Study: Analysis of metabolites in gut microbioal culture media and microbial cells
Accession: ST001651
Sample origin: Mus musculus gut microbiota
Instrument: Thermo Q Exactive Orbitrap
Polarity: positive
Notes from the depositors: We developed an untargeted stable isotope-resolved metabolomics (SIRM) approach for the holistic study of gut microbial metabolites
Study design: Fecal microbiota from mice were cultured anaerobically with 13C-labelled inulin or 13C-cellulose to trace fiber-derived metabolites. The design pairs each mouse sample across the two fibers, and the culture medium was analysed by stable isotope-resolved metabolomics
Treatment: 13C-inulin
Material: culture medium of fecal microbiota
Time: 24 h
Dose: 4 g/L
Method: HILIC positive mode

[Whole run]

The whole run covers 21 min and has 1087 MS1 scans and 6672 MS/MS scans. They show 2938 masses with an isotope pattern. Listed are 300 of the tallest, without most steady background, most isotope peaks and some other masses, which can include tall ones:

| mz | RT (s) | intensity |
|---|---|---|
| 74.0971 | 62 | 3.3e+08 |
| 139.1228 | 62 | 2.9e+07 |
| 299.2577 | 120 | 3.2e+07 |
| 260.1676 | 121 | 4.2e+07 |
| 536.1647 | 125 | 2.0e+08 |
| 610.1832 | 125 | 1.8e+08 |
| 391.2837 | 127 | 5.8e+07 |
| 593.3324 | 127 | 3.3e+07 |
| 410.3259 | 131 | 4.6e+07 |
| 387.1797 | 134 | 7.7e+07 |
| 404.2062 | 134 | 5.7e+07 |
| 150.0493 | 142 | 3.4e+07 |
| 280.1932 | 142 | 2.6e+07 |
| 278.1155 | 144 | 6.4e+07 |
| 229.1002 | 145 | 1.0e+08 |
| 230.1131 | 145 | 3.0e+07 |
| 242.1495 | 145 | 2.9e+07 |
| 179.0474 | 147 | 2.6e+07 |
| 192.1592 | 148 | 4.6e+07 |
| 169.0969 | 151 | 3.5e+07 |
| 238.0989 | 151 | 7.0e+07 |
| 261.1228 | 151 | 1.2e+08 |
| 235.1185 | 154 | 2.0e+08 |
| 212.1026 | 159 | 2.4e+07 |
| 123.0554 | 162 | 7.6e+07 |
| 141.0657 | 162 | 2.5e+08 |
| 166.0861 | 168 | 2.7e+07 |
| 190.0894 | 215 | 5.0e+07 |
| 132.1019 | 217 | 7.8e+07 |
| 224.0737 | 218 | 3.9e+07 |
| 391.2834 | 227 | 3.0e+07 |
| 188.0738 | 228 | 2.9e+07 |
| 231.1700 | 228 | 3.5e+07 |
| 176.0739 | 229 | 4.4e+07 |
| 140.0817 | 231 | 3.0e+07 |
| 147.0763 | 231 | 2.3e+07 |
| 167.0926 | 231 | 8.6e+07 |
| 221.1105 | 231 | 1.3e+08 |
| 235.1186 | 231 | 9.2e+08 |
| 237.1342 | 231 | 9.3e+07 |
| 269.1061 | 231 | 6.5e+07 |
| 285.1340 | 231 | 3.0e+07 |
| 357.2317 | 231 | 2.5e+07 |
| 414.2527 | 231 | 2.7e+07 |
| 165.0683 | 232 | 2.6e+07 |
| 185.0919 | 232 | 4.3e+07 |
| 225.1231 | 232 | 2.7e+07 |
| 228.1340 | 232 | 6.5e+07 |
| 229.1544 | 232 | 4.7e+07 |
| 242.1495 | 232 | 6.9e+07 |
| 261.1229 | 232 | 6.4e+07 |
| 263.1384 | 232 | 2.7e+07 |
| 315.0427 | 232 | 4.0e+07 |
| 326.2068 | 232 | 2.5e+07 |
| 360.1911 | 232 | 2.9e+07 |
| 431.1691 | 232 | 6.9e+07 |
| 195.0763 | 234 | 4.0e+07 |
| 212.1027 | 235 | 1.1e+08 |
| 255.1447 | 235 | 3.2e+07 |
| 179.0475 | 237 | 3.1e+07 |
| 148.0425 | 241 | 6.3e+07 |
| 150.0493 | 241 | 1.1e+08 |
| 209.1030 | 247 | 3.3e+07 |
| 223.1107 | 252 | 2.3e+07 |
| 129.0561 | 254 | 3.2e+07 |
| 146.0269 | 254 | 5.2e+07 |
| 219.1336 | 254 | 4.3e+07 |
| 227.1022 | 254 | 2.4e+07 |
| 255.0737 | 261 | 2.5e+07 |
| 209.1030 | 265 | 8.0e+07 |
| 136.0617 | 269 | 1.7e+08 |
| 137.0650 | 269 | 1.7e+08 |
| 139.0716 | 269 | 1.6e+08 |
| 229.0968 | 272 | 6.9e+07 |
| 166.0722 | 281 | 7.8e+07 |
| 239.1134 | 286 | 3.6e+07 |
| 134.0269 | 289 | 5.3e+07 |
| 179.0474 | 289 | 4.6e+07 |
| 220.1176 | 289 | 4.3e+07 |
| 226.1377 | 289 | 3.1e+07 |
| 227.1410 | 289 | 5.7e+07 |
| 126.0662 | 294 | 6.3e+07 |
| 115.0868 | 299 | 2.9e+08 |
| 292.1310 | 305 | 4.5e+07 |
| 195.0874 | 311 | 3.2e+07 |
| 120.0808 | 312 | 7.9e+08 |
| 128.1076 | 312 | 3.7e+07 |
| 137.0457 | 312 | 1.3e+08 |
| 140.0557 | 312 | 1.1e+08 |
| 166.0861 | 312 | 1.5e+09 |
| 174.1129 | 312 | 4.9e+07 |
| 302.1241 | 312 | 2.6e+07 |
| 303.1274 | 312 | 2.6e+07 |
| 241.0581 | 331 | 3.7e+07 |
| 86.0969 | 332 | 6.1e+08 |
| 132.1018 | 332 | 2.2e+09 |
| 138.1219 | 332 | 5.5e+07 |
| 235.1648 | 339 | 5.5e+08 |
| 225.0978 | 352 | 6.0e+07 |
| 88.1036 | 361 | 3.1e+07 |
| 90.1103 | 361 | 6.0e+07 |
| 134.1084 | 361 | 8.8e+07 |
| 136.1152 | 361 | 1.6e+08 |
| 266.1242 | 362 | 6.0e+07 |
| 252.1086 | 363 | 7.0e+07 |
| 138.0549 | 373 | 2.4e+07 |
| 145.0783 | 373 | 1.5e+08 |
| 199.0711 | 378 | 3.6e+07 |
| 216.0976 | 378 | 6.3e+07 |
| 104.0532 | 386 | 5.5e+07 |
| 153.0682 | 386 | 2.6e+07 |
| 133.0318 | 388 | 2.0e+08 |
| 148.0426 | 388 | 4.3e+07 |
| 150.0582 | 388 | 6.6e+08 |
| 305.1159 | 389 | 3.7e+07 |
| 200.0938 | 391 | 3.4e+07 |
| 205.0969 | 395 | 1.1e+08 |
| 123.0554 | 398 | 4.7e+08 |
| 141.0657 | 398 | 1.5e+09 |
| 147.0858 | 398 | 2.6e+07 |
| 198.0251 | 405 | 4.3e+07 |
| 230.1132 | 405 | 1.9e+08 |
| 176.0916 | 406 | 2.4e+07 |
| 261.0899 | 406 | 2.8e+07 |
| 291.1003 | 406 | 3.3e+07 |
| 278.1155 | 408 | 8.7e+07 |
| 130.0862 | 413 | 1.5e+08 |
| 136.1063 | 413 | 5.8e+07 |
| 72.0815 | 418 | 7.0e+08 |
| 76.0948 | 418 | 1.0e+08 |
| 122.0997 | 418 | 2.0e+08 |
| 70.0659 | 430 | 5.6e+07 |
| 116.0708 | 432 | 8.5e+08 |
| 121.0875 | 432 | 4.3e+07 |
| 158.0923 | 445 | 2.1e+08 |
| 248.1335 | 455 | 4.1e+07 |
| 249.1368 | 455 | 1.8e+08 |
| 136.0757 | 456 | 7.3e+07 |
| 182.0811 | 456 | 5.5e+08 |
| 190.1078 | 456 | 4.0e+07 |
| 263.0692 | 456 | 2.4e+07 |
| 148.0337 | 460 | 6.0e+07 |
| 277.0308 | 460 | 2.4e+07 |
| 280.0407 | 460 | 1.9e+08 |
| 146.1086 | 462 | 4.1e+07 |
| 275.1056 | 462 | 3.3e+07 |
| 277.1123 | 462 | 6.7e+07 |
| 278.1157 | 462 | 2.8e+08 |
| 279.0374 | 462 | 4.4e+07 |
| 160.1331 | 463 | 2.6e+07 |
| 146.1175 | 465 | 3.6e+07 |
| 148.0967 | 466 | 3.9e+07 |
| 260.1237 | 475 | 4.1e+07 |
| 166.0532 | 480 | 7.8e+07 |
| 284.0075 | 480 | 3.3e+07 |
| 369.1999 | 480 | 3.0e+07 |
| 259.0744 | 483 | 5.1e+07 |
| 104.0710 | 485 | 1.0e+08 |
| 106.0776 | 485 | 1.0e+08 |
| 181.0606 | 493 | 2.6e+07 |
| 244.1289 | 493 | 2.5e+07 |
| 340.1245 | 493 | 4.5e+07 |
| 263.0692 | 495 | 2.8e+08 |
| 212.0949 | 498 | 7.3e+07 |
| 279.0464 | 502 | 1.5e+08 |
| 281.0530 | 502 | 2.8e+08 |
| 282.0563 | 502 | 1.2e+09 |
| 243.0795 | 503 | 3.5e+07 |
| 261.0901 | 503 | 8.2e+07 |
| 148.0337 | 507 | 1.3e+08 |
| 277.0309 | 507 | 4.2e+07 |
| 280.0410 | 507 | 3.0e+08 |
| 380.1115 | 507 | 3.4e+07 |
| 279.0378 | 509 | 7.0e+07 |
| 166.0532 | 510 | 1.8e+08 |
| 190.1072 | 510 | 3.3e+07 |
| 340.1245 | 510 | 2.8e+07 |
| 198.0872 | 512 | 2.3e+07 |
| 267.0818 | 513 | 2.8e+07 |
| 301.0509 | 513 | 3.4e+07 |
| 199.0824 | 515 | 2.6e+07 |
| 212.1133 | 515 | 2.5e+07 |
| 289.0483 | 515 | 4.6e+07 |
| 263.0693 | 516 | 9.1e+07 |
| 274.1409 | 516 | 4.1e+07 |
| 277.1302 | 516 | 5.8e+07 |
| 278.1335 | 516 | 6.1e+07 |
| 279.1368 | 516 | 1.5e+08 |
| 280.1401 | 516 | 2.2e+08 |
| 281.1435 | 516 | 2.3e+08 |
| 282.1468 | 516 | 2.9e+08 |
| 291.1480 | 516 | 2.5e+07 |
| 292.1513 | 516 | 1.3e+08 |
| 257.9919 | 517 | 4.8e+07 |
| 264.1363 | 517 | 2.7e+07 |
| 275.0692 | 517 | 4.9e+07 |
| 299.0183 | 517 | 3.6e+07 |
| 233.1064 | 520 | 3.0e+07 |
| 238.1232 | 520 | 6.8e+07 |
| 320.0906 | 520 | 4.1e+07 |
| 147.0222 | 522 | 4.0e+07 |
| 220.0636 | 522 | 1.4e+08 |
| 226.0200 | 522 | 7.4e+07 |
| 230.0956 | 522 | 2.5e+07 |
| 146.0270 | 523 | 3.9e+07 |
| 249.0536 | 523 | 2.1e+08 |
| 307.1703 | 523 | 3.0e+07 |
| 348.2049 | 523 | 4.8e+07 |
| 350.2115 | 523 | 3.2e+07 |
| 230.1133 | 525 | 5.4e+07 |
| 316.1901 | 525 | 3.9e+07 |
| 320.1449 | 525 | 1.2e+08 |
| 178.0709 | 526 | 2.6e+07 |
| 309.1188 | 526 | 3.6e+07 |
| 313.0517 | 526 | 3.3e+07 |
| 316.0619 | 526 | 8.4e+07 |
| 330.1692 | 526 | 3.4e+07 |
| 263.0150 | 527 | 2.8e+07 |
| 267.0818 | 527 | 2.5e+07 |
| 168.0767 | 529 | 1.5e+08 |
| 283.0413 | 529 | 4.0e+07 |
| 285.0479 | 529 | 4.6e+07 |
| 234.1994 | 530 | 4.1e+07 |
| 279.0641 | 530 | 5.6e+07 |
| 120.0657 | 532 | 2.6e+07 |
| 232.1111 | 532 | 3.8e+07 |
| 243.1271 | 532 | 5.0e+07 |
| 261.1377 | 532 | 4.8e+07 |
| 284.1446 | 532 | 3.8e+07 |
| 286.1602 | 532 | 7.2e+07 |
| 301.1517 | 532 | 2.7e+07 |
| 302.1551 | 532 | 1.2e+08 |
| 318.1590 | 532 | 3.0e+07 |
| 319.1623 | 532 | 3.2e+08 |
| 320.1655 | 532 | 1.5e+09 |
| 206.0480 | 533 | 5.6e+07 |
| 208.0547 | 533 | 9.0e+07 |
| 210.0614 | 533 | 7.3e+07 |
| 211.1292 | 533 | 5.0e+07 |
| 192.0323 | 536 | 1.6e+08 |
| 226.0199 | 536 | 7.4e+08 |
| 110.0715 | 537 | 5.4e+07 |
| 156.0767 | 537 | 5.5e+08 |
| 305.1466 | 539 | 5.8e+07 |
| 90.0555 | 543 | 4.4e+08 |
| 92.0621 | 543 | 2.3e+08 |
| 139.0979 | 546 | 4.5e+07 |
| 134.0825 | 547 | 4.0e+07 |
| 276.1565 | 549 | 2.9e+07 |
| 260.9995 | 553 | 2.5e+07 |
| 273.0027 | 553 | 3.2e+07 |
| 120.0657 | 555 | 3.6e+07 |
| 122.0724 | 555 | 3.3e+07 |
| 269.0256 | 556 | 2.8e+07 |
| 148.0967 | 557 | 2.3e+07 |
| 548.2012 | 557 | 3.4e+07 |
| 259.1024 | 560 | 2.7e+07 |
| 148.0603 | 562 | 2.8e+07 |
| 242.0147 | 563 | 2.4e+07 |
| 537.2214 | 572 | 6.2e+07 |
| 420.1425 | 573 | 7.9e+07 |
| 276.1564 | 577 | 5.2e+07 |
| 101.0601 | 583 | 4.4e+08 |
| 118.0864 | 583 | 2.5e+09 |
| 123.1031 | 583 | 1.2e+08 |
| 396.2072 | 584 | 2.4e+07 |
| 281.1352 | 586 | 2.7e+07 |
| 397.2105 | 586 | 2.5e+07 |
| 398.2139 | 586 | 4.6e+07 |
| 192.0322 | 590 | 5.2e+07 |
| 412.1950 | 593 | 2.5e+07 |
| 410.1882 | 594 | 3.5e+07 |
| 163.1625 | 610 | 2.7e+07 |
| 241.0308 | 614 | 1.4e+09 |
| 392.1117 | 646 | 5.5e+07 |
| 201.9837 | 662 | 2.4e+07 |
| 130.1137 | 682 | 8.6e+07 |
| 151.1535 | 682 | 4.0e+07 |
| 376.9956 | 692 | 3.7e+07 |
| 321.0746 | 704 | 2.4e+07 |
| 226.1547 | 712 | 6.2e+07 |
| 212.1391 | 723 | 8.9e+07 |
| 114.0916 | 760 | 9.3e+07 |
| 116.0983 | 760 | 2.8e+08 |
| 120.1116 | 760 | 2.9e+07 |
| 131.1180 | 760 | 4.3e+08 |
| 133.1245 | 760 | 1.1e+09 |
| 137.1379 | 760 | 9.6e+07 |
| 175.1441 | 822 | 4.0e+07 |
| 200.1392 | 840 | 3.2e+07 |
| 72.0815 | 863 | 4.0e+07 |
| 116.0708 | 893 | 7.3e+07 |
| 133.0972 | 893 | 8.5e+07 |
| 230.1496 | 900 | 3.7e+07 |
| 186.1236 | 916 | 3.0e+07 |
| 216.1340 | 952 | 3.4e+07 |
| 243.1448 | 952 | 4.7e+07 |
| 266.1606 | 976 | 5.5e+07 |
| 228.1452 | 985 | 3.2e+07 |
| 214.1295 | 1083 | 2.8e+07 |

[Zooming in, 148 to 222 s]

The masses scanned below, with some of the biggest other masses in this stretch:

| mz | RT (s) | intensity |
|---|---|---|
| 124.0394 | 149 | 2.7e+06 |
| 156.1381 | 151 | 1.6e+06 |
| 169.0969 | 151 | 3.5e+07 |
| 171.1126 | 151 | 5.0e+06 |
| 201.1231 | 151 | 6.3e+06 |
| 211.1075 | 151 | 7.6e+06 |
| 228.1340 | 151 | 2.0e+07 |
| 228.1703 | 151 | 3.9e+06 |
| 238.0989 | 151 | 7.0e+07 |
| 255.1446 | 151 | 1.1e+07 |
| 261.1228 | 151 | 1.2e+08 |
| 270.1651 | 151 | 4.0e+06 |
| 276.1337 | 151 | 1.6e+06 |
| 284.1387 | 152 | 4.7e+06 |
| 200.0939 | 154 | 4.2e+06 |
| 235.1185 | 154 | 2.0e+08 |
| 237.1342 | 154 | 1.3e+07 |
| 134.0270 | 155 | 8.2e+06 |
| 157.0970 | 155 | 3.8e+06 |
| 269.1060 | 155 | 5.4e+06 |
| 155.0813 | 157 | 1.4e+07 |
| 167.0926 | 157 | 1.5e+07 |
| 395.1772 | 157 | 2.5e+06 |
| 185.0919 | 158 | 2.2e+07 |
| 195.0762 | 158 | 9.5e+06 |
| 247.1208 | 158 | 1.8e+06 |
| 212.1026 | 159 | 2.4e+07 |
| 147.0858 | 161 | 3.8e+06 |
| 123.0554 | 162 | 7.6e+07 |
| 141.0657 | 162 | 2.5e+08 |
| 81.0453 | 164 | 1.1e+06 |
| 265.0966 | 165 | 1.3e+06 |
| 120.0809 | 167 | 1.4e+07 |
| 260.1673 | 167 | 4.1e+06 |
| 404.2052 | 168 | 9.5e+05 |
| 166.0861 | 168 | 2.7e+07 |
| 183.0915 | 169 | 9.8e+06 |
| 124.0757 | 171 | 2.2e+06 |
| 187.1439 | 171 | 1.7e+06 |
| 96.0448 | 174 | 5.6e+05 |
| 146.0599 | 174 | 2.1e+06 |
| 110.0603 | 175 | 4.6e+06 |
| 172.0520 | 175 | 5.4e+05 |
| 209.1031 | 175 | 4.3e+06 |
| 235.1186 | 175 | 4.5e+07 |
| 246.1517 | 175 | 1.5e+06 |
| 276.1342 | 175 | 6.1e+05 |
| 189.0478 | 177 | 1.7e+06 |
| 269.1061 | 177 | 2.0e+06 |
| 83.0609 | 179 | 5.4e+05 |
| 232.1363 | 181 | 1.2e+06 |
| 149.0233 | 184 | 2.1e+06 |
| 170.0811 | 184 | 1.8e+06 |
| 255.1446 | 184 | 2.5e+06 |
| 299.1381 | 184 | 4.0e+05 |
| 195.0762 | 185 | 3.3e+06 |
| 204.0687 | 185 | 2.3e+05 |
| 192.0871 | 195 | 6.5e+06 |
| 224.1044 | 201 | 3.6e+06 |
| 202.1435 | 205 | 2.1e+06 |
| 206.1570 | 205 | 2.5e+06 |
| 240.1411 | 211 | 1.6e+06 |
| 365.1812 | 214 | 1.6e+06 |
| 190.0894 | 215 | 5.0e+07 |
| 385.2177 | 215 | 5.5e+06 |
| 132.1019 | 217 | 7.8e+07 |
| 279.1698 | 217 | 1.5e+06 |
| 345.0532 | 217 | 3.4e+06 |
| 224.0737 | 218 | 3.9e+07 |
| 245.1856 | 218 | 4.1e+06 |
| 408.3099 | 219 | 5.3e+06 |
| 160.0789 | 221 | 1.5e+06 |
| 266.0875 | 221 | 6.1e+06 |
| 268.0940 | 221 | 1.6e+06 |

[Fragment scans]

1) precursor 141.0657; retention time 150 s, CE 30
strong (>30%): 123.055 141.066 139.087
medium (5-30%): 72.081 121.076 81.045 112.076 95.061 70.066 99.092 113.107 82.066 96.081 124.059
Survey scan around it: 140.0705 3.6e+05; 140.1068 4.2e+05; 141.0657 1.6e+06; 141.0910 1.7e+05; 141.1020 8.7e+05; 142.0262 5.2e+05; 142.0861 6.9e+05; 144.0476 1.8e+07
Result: Ion C6H9N2O2+, likely [M+H]+ of C6H8N2O2; structure open. Estimated probability 0.99.
Assigned peaks:
- 141.066: C6H9N2O2+ precursor
- 123.055: C6H7N2O+ (H2O lost)
- 95.061: C5H7N2+ (CH2O2 lost)
- 82.066: C5H8N+ (CHNO2 lost)
- 81.045: C4H5N2+ (C2H4O2 lost)
- 70.066: C4H8N+ (C2HNO2 lost)
Candidates for C6H8N2O2 [M+H]+, with the chance of each:
- imidazole propionate, O=C(O)CCc1c[nH]cn1, p=24%
- none of these, p=76%

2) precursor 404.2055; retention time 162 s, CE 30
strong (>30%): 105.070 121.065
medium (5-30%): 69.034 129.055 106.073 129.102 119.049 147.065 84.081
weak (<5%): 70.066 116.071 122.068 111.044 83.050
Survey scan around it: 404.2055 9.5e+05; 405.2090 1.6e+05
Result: Ion C22H30NO6+, likely [M+NH4]+ of C22H26O6; structure open. Estimated probability 0.95.
Assigned peaks:
- 147.065: C6H11O4+
- 129.055: C6H9O3+
- 121.065: C8H9O+
- 119.049: C8H7O+
- 105.070: C8H9+
- 69.034: C4H5O+
Candidates for C22H26O6 [M+NH4]+, with the chance of each:
- Cc1ccc(C2OC3COC(c4ccc(C)cc4)OC3C(C(O)CO)O2)cc1, p=47%
- Cc1ccc(C2OCC(C(O)C(O)C3COC(c4ccc(C)cc4)O3)O2)cc1, p=9%
- Cc1ccccc1C1OC2COC(c3ccccc3C)OC2C(C(O)CO)O1, p=4%
- Cc1ccc(C2OCC(C3OC(c4ccc(C)cc4)OC3C(O)CO)O2)cc1, p=3%
- none of these, p=37%

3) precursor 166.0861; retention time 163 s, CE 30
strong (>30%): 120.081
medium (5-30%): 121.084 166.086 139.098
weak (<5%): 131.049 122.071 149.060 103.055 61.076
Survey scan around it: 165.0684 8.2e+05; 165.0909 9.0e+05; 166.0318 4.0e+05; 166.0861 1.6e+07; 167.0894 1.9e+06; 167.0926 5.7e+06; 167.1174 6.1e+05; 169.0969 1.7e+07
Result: [M+H]+ of C9H11NO2: Phenylalanine, NC(Cc1ccccc1)C(=O)O. Estimated probability 0.93. Class: Carboxylic acids and derivatives.
Assigned peaks:
- 166.086: C9H12NO2+ precursor
- 120.081: C8H10N+ phenylalanine immonium
Candidates for C9H11NO2 [M+H]+, with the chance of each:
- Phenylalanine, NC(Cc1ccccc1)C(=O)O, p=93%
- none of these, p=7%

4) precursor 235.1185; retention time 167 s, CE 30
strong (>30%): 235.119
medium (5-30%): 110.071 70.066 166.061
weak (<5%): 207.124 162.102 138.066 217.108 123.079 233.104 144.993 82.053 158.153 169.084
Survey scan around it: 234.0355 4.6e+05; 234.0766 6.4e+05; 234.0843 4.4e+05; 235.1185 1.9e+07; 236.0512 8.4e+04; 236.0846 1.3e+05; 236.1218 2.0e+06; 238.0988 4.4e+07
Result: Level 2: Cyclo(his-pro) | C11H14N4O2 | [M+H]+ | O=C1NC(Cc2cnc[nH]2)C(=O)N2CCCC12. Class: Organic acids and derivatives / Carboxylic acids and derivatives.
Assigned peaks:
- 235.119: C11H15N4O2+ precursor
- 217.108: C11H13N4O+ (H2O lost)
- 207.124: C10H15N4O+ (CO lost)
- 166.061: C7H8N3O2+ (C4H7N lost)
- 162.102: C9H12N3+ (C2H3NO2 lost)
- 138.066: C6H8N3O+ (C5H7NO lost)
- 110.071: C5H8N3+ histidine immonium
- 70.066: C4H8N+ pyrrolinium (proline/pyrrolidine immonium)

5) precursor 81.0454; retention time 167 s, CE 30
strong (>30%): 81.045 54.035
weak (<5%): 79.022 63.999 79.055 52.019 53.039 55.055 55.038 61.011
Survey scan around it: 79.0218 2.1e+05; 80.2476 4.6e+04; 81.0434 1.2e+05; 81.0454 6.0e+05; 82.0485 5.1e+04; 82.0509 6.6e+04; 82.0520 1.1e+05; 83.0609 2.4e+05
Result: Neutral losses: HCN to 54.035. Low-mass fragments fit 54.035 C3H4N+, 52.019 C3H2N+.

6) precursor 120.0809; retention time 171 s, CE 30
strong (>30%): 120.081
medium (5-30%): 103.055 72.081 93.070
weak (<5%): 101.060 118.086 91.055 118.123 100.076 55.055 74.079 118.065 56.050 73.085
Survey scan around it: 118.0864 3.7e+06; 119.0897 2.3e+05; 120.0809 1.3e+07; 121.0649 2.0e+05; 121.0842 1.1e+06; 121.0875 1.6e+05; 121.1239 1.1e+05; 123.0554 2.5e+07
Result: Comes out with scan 3, whose fragments include this mass, so it may be a piece formed before the scan. From this scan alone: Ion formula C8H10N+; adduct and structure open. Possibly formed in the source. Estimated probability 0.96.
Assigned peaks:
- 120.081: C8H10N+ precursor
- 103.055: C8H7+ (NH3 lost)
- 93.070: C7H9+ (HCN lost)
- 91.055: C7H7+ (CH3N lost)
- 56.050: C3H6N+ (C5H4 lost)
- 55.055: C4H7+ (C4H3N lost)

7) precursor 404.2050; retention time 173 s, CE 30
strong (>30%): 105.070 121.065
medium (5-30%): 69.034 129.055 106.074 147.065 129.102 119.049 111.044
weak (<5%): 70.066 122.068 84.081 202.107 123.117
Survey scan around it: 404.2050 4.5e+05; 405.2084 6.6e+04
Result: Ion C22H30NO6+, likely [M+NH4]+ of C22H26O6; structure open. Estimated probability 0.94.
Assigned peaks:
- 147.065: C6H11O4+
- 129.055: C6H9O3+
- 121.065: C8H9O+
- 119.049: C8H7O+
- 111.044: C6H7O2+
- 105.070: C8H9+
- 69.034: C4H5O+
Candidates for C22H26O6 [M+NH4]+, with the chance of each:
- Cc1ccc(C2OC3COC(c4ccc(C)cc4)OC3C(C(O)CO)O2)cc1, p=47%
- Cc1ccc(C2OCC(C(O)C(O)C3COC(c4ccc(C)cc4)O3)O2)cc1, p=9%
- Cc1ccccc1C1OC2COC(c3ccccc3C)OC2C(C(O)CO)O1, p=4%
- Cc1ccc(C2OCC(C3OC(c4ccc(C)cc4)OC3C(O)CO)O2)cc1, p=3%
- none of these, p=37%

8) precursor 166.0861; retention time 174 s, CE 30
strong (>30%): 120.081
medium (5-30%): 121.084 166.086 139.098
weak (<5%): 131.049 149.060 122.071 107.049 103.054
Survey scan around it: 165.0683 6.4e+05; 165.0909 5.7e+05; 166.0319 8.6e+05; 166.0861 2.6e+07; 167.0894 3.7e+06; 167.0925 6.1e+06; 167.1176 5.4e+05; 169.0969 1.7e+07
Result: Level 2: Phenylalanine | C9H11NO2 | [M+H]+ | NC(Cc1ccccc1)C(=O)O. Belongs to Carboxylic acids and derivatives.
Assigned peaks:
- 166.086: C9H12NO2+ precursor
- 149.060: C9H9O2+ (NH3 lost)
- 131.049: C9H7O+ (H2O + NH3 lost)
- 120.081: C8H10N+ (CH2O2 lost)
- 107.049: C7H7O+ (C2H5NO lost)
- 103.054: C8H7+ (CH5NO2 lost)

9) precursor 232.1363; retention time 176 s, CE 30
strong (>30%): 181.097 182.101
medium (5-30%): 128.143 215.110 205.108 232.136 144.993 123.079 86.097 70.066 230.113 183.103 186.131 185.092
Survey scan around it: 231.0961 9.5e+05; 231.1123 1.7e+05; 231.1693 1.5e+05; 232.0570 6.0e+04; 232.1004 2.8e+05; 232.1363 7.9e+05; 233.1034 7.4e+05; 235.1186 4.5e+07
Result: Tentative composition C11H22NO2S+. This spectrum alone may not be enough to confirm it.

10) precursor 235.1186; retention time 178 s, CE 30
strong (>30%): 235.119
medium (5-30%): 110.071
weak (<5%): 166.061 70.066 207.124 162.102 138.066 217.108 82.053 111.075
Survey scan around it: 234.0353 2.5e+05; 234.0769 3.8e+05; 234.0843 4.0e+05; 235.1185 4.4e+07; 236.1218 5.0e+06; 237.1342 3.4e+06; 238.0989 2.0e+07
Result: [M+H]+, C11H14N4O2, O=C1NC(Cc2cnc[nH]2)C(=O)N2CCCC12, Cyclo(his-pro) [level 2]. Belongs to Organic acids and derivatives > Carboxylic acids and derivatives.
Assigned peaks:
- 235.119: C11H15N4O2+ precursor
- 217.108: C11H13N4O+ (H2O lost)
- 207.124: C10H15N4O+ (CO lost)
- 166.061: C7H8N3O2+ (C4H7N lost)
- 162.102: C9H12N3+ (C2H3NO2 lost)
- 138.066: C6H8N3O+ (C5H7NO lost)
- 110.071: C5H8N3+ histidine immonium
- 70.066: C4H8N+ pyrrolinium (proline/pyrrolidine immonium)

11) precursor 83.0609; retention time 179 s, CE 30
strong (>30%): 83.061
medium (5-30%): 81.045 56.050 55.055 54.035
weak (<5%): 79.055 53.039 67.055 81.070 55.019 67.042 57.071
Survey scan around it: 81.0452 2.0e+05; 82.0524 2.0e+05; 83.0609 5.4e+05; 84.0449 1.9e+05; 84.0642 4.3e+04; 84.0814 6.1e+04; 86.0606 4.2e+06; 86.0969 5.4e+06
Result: Tentative composition C4H7N2+.

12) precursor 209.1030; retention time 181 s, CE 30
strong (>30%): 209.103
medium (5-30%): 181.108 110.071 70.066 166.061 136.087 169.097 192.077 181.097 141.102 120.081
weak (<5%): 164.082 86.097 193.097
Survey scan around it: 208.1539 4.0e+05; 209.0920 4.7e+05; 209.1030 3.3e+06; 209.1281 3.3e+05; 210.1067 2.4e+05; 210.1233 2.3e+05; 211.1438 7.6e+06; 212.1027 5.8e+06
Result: Ion formula C9H13N4O2+; adduct and structure open. Estimated probability 0.99.
Assigned peaks:
- 209.103: C9H13N4O2+ precursor
- 192.077: C9H10N3O2+ (NH3 lost)
- 181.108: C8H13N4O+ (CO lost)
- 169.097: C8H13N2O2+ (CN2 lost)
- 166.061: C7H8N3O2+ (C2H5N lost)
- 164.082: C8H10N3O+ (CH3NO lost)
- 141.102: C7H13N2O+ (C2N2O lost)
- 136.087: C7H10N3+ (C2H3NO2 lost)
- 120.081: C8H10N+ (CH3N3O2 lost)
- 110.071: C5H8N3+ (C4H5NO2 lost)
- 70.066: C4H8N+

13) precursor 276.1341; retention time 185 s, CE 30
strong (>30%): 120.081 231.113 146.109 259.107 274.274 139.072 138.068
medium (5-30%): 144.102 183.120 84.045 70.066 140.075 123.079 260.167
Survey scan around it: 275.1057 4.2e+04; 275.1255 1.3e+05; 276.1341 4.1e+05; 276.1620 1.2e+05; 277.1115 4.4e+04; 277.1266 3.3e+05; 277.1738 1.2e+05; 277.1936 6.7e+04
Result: Tentative composition C14H18N3O3+. Estimated probability 0.80.
Assigned peaks:
- 259.107: C14H15N2O3+ (NH3 lost)
- 231.113: C13H15N2O2+ (CH3NO lost)
- 146.109: C11H14+•
- 144.102: C7H14NO2+
- 138.068: C8H10O2+•
- 123.079: C6H9N3+•
- 120.081: C8H10N+
- 84.045: C4H6NO+
- 70.066: C4H8N+

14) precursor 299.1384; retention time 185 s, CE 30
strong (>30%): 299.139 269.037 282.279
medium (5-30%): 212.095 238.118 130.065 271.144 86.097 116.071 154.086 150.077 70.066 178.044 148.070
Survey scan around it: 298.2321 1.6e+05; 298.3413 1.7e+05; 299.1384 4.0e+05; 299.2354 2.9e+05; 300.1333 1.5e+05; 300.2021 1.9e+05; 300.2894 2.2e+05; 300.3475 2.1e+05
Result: Tentative composition C17H19N2O3+. This spectrum alone may not be enough to confirm it. The spectrum may be mixed.

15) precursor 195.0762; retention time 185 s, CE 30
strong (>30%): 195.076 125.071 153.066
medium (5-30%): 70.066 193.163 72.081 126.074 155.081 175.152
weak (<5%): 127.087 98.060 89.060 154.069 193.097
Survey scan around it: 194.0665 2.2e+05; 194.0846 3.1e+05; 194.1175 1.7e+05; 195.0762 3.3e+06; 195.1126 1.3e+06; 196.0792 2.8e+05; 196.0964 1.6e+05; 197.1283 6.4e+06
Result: Ion formula C9H11N2O3+; adduct and structure open. Estimated probability 1.00.
Assigned peaks:
- 195.076: C9H11N2O3+ precursor
- 153.066: C7H9N2O2+ (C2H2O lost)
- 125.071: C6H9N2O+ (C3H2O2 lost)
- 70.066: C4H8N+
Candidates for C9H12N2O4 [M+H-H2O]+, with the chance of each:
- O=C(O)CC1NC(=O)C2CCCN2C1=O, p=42%
- none of these, p=58%

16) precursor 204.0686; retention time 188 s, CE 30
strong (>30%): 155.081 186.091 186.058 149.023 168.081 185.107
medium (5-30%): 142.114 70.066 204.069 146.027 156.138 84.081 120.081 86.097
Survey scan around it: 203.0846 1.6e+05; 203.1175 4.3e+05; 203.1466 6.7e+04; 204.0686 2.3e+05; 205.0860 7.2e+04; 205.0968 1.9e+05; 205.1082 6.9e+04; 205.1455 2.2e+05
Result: Tentative composition C8H14NO3S+. This spectrum alone may not be enough to confirm it.

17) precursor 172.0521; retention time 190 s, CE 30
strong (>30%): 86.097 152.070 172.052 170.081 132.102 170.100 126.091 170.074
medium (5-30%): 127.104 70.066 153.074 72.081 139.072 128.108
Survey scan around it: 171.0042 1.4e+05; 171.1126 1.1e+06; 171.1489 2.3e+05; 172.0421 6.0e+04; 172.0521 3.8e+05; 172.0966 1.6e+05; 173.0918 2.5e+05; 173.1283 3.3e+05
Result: Low-mass fragments fit 72.081 C4H10N+, 70.066 C4H8N+. Commonly read as 70.066 (proline immonium), though other structures fit. The spectrum may be mixed.

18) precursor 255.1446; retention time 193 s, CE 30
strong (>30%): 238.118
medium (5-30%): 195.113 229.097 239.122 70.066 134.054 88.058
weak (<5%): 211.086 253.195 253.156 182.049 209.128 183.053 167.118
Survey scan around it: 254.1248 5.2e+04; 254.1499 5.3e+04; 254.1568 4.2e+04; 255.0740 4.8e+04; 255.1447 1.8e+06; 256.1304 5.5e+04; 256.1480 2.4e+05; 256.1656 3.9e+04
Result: Ion C11H19N4O3+, likely [M+H]+ of C11H18N4O3; structure open. This scan alone may not settle the call. Estimated probability 0.75.
Assigned peaks:
- 238.118: C11H16N3O3+ (NH3 lost)
- 195.113: C10H15N2O2+ (CH4N2O lost)
- 70.066: C4H8N+
Candidates for C11H18N4O3 [M+H]+, with the chance of each:
- NC(=O)NCCCC1NC(=O)C2CCCN2C1=O (in silico), p=18%
- none of these, p=82%

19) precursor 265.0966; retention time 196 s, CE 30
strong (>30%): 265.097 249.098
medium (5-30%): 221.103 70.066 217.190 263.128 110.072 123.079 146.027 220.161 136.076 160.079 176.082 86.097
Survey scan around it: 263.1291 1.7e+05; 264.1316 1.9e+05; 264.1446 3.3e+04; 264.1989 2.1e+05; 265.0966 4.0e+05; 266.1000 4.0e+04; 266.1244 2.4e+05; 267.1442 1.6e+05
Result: Low-mass fragments fit 86.097 C5H12N+, 70.066 C4H8N+. Commonly read as 70.066 (proline immonium), though other structures fit.

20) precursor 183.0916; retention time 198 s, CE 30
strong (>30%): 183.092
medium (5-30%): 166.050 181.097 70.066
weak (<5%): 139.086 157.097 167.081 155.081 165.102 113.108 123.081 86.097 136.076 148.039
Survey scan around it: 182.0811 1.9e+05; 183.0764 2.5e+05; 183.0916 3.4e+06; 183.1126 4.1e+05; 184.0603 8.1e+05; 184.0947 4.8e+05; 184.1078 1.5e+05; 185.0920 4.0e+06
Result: Low-mass fragments fit 86.097 C5H12N+.

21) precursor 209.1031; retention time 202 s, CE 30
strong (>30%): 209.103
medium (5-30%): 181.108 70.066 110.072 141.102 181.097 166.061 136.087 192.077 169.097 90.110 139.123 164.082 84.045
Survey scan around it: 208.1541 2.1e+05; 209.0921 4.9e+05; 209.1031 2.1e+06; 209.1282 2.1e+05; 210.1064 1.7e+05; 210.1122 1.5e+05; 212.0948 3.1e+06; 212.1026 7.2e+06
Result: Ion formula C9H13N4O2+; adduct and structure open. Estimated probability 0.99.
Assigned peaks:
- 209.103: C9H13N4O2+ precursor
- 192.077: C9H10N3O2+ (NH3 lost)
- 181.108: C8H13N4O+ (CO lost)
- 169.097: C8H13N2O2+ (CN2 lost)
- 166.061: C7H8N3O2+ (C2H5N lost)
- 164.082: C8H10N3O+ (CH3NO lost)
- 141.102: C7H13N2O+ (C2N2O lost)
- 136.087: C7H10N3+ (C2H3NO2 lost)
- 110.072: C5H8N3+ (C4H5NO2 lost)
- 84.045: C4H6NO+
- 70.066: C4H8N+

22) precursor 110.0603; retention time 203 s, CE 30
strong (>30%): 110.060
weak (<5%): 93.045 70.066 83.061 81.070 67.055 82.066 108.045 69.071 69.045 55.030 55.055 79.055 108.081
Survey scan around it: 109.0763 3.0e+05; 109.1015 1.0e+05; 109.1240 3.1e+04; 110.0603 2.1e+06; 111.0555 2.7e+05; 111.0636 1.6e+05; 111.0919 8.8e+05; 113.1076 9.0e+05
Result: Ion C6H8NO+, likely [M+H]+ of C6H7NO; structure open.

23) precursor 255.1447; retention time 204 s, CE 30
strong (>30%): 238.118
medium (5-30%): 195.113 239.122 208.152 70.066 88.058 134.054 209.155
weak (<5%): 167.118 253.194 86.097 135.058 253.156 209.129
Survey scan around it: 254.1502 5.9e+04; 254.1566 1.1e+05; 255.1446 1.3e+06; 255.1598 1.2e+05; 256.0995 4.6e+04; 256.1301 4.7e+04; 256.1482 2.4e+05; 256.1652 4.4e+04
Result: Ion C11H19N4O3+, likely [M+H]+ of C11H18N4O3; structure open. This scan alone may not settle the call. Estimated probability 0.76.
Assigned peaks:
- 238.118: C11H16N3O3+ (NH3 lost)
- 195.113: C10H15N2O2+ (CH4N2O lost)
- 70.066: C4H8N+
Candidates for C11H18N4O3 [M+H]+, with the chance of each:
- NC(=O)NCCCC1NC(=O)C2CCCN2C1=O (in silico), p=18%
- none of these, p=82%

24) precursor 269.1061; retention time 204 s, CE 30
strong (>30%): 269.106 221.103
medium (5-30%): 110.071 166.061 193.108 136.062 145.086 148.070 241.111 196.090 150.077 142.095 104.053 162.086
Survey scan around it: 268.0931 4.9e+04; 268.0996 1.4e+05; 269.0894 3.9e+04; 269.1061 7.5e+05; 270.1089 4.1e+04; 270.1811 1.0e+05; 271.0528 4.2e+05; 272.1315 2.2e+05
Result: Tentative composition C11H17N4O2S+. Estimated probability 0.68.
Assigned peaks:
- 269.106: C11H17N4O2S+ precursor
- 241.111: C10H17N4OS+ (CO lost)
- 221.103: C10H13N4O2+ (CH4S lost)
- 196.090: C9H14N3S+ (C2H3NO2 lost)
- 193.108: C9H13N4O+ (C2H4OS lost)
- 166.061: C7H8N3O2+
- 110.071: C5H8N3+
- 104.053: C4H10NS+
Candidates, with the chance of each:
- methionylhistidine, CSCCC(N)C(=O)NC(Cc1cnc[nH]1)C(=O)O as [M+H-H2O]+, p=11%
- CSCCC1NC(=O)C(Cc2cnc[nH]2)NC1=O as [M+H]+ (in silico), p=6%
- Histidylmethionine, CSCCC(NC(=O)C(N)Cc1c[nH]cn1)C(=O)O as [M+H-H2O]+, p=3%
- none of these, p=80%

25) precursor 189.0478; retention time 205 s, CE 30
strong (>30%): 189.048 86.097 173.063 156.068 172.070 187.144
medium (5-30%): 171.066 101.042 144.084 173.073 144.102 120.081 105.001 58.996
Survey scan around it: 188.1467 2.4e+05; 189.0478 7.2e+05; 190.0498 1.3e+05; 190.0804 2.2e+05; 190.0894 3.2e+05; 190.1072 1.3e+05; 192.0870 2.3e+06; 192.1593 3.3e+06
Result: Unknown.

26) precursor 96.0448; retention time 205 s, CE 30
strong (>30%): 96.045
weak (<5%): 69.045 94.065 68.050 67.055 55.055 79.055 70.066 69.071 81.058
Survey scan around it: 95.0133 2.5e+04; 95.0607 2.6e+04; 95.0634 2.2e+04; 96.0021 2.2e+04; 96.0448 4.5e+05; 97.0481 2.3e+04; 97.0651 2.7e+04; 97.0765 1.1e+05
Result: Tentative composition C5H6NO+. Possibly formed in the source.

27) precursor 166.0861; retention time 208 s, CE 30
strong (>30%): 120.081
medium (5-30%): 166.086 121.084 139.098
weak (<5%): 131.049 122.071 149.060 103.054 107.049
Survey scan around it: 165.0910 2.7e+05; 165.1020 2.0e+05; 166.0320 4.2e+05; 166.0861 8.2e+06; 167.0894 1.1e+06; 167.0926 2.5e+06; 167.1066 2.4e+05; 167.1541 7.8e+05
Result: Neutral formula C9H11NO2 ([M+H]+); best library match Phenylalanine, SMILES NC(Cc1ccccc1)C(=O)O. Class: Organic acids and derivatives / Carboxylic acids and derivatives.
Assigned peaks:
- 166.086: C9H12NO2+ precursor
- 149.060: C9H9O2+ (NH3 lost)
- 131.049: C9H7O+ (H2O + NH3 lost)
- 120.081: C8H10N+ (CH2O2 lost)
- 107.049: C7H7O+ (C2H5NO lost)
- 103.054: C8H7+ (CH5NO2 lost)

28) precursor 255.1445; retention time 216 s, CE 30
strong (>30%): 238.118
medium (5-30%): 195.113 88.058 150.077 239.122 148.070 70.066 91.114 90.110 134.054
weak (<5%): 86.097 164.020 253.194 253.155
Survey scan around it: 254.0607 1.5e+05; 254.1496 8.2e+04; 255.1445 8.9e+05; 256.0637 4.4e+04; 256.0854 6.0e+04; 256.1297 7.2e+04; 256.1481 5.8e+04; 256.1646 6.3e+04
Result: Ion C11H19N4O3+, likely [M+H]+ of C11H18N4O3; structure open. This scan alone may not settle the call. Estimated probability 0.76.
Assigned peaks:
- 238.118: C11H16N3O3+ (NH3 lost)
- 195.113: C10H15N2O2+ (CH4N2O lost)
- 86.097: C5H12N+
- 70.066: C4H8N+
Candidates for C11H18N4O3 [M+H]+, with the chance of each:
- NC(=O)NCCCC1NC(=O)C2CCCN2C1=O (in silico), p=18%
- none of these, p=82%

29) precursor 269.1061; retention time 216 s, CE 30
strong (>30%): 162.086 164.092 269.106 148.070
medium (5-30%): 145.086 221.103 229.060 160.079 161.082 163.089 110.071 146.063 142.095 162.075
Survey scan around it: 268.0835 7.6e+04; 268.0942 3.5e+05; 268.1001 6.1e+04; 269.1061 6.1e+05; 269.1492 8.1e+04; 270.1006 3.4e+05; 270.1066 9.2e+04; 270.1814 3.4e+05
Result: Neutral losses: CH4S to 221.103. Low-mass fragments fit 145.086 C7H13O3+, 110.071 C5H8N3+. Commonly read as 110.071 (histidine immonium), though other structures fit.

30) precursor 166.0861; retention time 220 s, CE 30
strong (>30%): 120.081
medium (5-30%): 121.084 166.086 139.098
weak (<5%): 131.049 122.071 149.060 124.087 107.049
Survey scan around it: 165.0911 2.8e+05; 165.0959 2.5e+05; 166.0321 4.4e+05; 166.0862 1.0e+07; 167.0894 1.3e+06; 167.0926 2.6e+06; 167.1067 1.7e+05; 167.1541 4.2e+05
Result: Tentatively Phenylalanine, NC(Cc1ccccc1)C(=O)O or a related isomer (C9H11NO2, [M+H]+). Estimated probability 0.51. Class: Carboxylic acids and derivatives.
Assigned peaks:
- 166.086: C9H12NO2+ precursor
- 120.081: C8H10N+ (CH2O2 lost)
Candidates for C9H11NO2 [M+H]+, with the chance of each:
- Phenylalanine, NC(Cc1ccccc1)C(=O)O, p=46%
- none of these, p=54%

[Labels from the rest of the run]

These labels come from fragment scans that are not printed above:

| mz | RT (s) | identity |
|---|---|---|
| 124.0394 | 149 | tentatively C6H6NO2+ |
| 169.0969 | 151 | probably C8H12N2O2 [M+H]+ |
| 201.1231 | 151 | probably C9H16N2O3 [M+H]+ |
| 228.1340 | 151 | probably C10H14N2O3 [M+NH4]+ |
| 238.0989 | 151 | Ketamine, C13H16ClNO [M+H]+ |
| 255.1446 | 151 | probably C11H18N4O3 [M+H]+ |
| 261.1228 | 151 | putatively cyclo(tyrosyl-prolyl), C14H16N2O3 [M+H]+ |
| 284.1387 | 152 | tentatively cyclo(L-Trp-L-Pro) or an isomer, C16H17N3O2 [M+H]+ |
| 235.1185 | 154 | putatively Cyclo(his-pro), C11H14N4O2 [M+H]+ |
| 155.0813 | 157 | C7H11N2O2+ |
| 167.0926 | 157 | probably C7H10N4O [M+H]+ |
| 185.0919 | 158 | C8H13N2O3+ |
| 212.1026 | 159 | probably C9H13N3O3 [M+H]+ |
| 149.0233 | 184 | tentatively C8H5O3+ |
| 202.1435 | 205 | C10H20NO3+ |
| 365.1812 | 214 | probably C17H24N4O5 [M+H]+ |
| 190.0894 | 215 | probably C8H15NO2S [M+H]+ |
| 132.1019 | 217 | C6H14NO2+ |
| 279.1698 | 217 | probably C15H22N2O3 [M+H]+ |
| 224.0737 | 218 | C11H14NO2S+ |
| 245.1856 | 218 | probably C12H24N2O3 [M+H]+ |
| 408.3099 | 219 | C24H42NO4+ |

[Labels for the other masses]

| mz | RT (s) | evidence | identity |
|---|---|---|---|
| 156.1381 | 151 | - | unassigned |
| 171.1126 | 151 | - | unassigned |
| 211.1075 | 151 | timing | probably [M+H]+ of the molecule that gives 228.1340 (C10H14N2O3) |
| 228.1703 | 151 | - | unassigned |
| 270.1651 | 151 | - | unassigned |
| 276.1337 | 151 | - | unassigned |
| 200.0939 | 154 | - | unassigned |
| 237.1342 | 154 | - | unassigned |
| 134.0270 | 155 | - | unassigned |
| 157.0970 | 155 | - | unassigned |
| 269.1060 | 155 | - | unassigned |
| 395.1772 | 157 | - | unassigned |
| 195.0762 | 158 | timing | probably [M+H-NH3]+ of the molecule that gives 212.1026 (C9H13N3O3) |
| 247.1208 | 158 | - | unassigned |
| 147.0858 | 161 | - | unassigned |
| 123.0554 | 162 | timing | probably [M+H-H2O]+ of the molecule that gives 141.0657 (C6H8N2O2) |
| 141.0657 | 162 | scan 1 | probably C6H8N2O2 [M+H]+ |
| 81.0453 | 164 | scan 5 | unassigned |
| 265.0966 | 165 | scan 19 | unassigned |
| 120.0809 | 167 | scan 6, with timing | C8H10N+, probably an in-source fragment of the molecule that gives 166.0861 (Phenylalanine) |
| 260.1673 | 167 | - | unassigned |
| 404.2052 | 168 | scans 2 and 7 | probably C22H26O6 [M+NH4]+ |
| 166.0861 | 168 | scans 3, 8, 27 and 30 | Phenylalanine, C9H11NO2 [M+H]+ |
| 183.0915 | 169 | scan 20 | unassigned |
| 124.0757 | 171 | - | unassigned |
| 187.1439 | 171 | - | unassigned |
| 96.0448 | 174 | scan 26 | tentatively C5H6NO+ |
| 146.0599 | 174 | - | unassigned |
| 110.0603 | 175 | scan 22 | probably C6H7NO [M+H]+ |
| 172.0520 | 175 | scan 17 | unassigned |
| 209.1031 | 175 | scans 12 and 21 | C9H13N4O2+ |
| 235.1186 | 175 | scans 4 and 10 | putatively Cyclo(his-pro), C11H14N4O2 [M+H]+ |
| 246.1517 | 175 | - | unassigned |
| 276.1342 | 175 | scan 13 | tentatively C14H18N3O3+ |
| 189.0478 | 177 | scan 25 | unassigned |
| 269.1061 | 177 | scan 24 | tentatively C11H17N4O2S+ |
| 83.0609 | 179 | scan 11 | tentatively C4H7N2+ |
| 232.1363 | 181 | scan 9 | tentatively C11H22NO2S+ |
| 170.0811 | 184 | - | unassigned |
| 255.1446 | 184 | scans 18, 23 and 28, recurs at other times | probably C11H18N4O3 [M+H]+ (perhaps background, or a peak's tail) |
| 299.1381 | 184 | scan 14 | tentatively C17H19N2O3+ (the spectrum may be mixed) |
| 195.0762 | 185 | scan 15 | C9H11N2O3+ |
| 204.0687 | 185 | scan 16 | tentatively C8H14NO3S+ |
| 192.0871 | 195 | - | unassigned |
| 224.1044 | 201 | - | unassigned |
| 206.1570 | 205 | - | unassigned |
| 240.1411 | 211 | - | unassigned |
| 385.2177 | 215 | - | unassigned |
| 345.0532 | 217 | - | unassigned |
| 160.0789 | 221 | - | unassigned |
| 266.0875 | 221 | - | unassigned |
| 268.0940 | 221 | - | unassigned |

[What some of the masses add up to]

- At 151 s, 2 masses probably come from one molecule, C10H14N2O3: 228.1340 [M+NH4]+ and 211.1075 [M+H]+.
- At 159 s, 2 masses probably come from one molecule, C9H13N3O3: 212.1026 [M+H]+ and 195.0762 [M+H-NH3]+.
- At 162 s, 2 masses probably come from one molecule, C6H8N2O2: 141.0657 [M+H]+ and 123.0554 [M+H-H2O]+.
- At 168 s, 2 masses probably come from one molecule, Phenylalanine (C9H11NO2): 166.0861 [M+H]+ and 120.0809 fragment.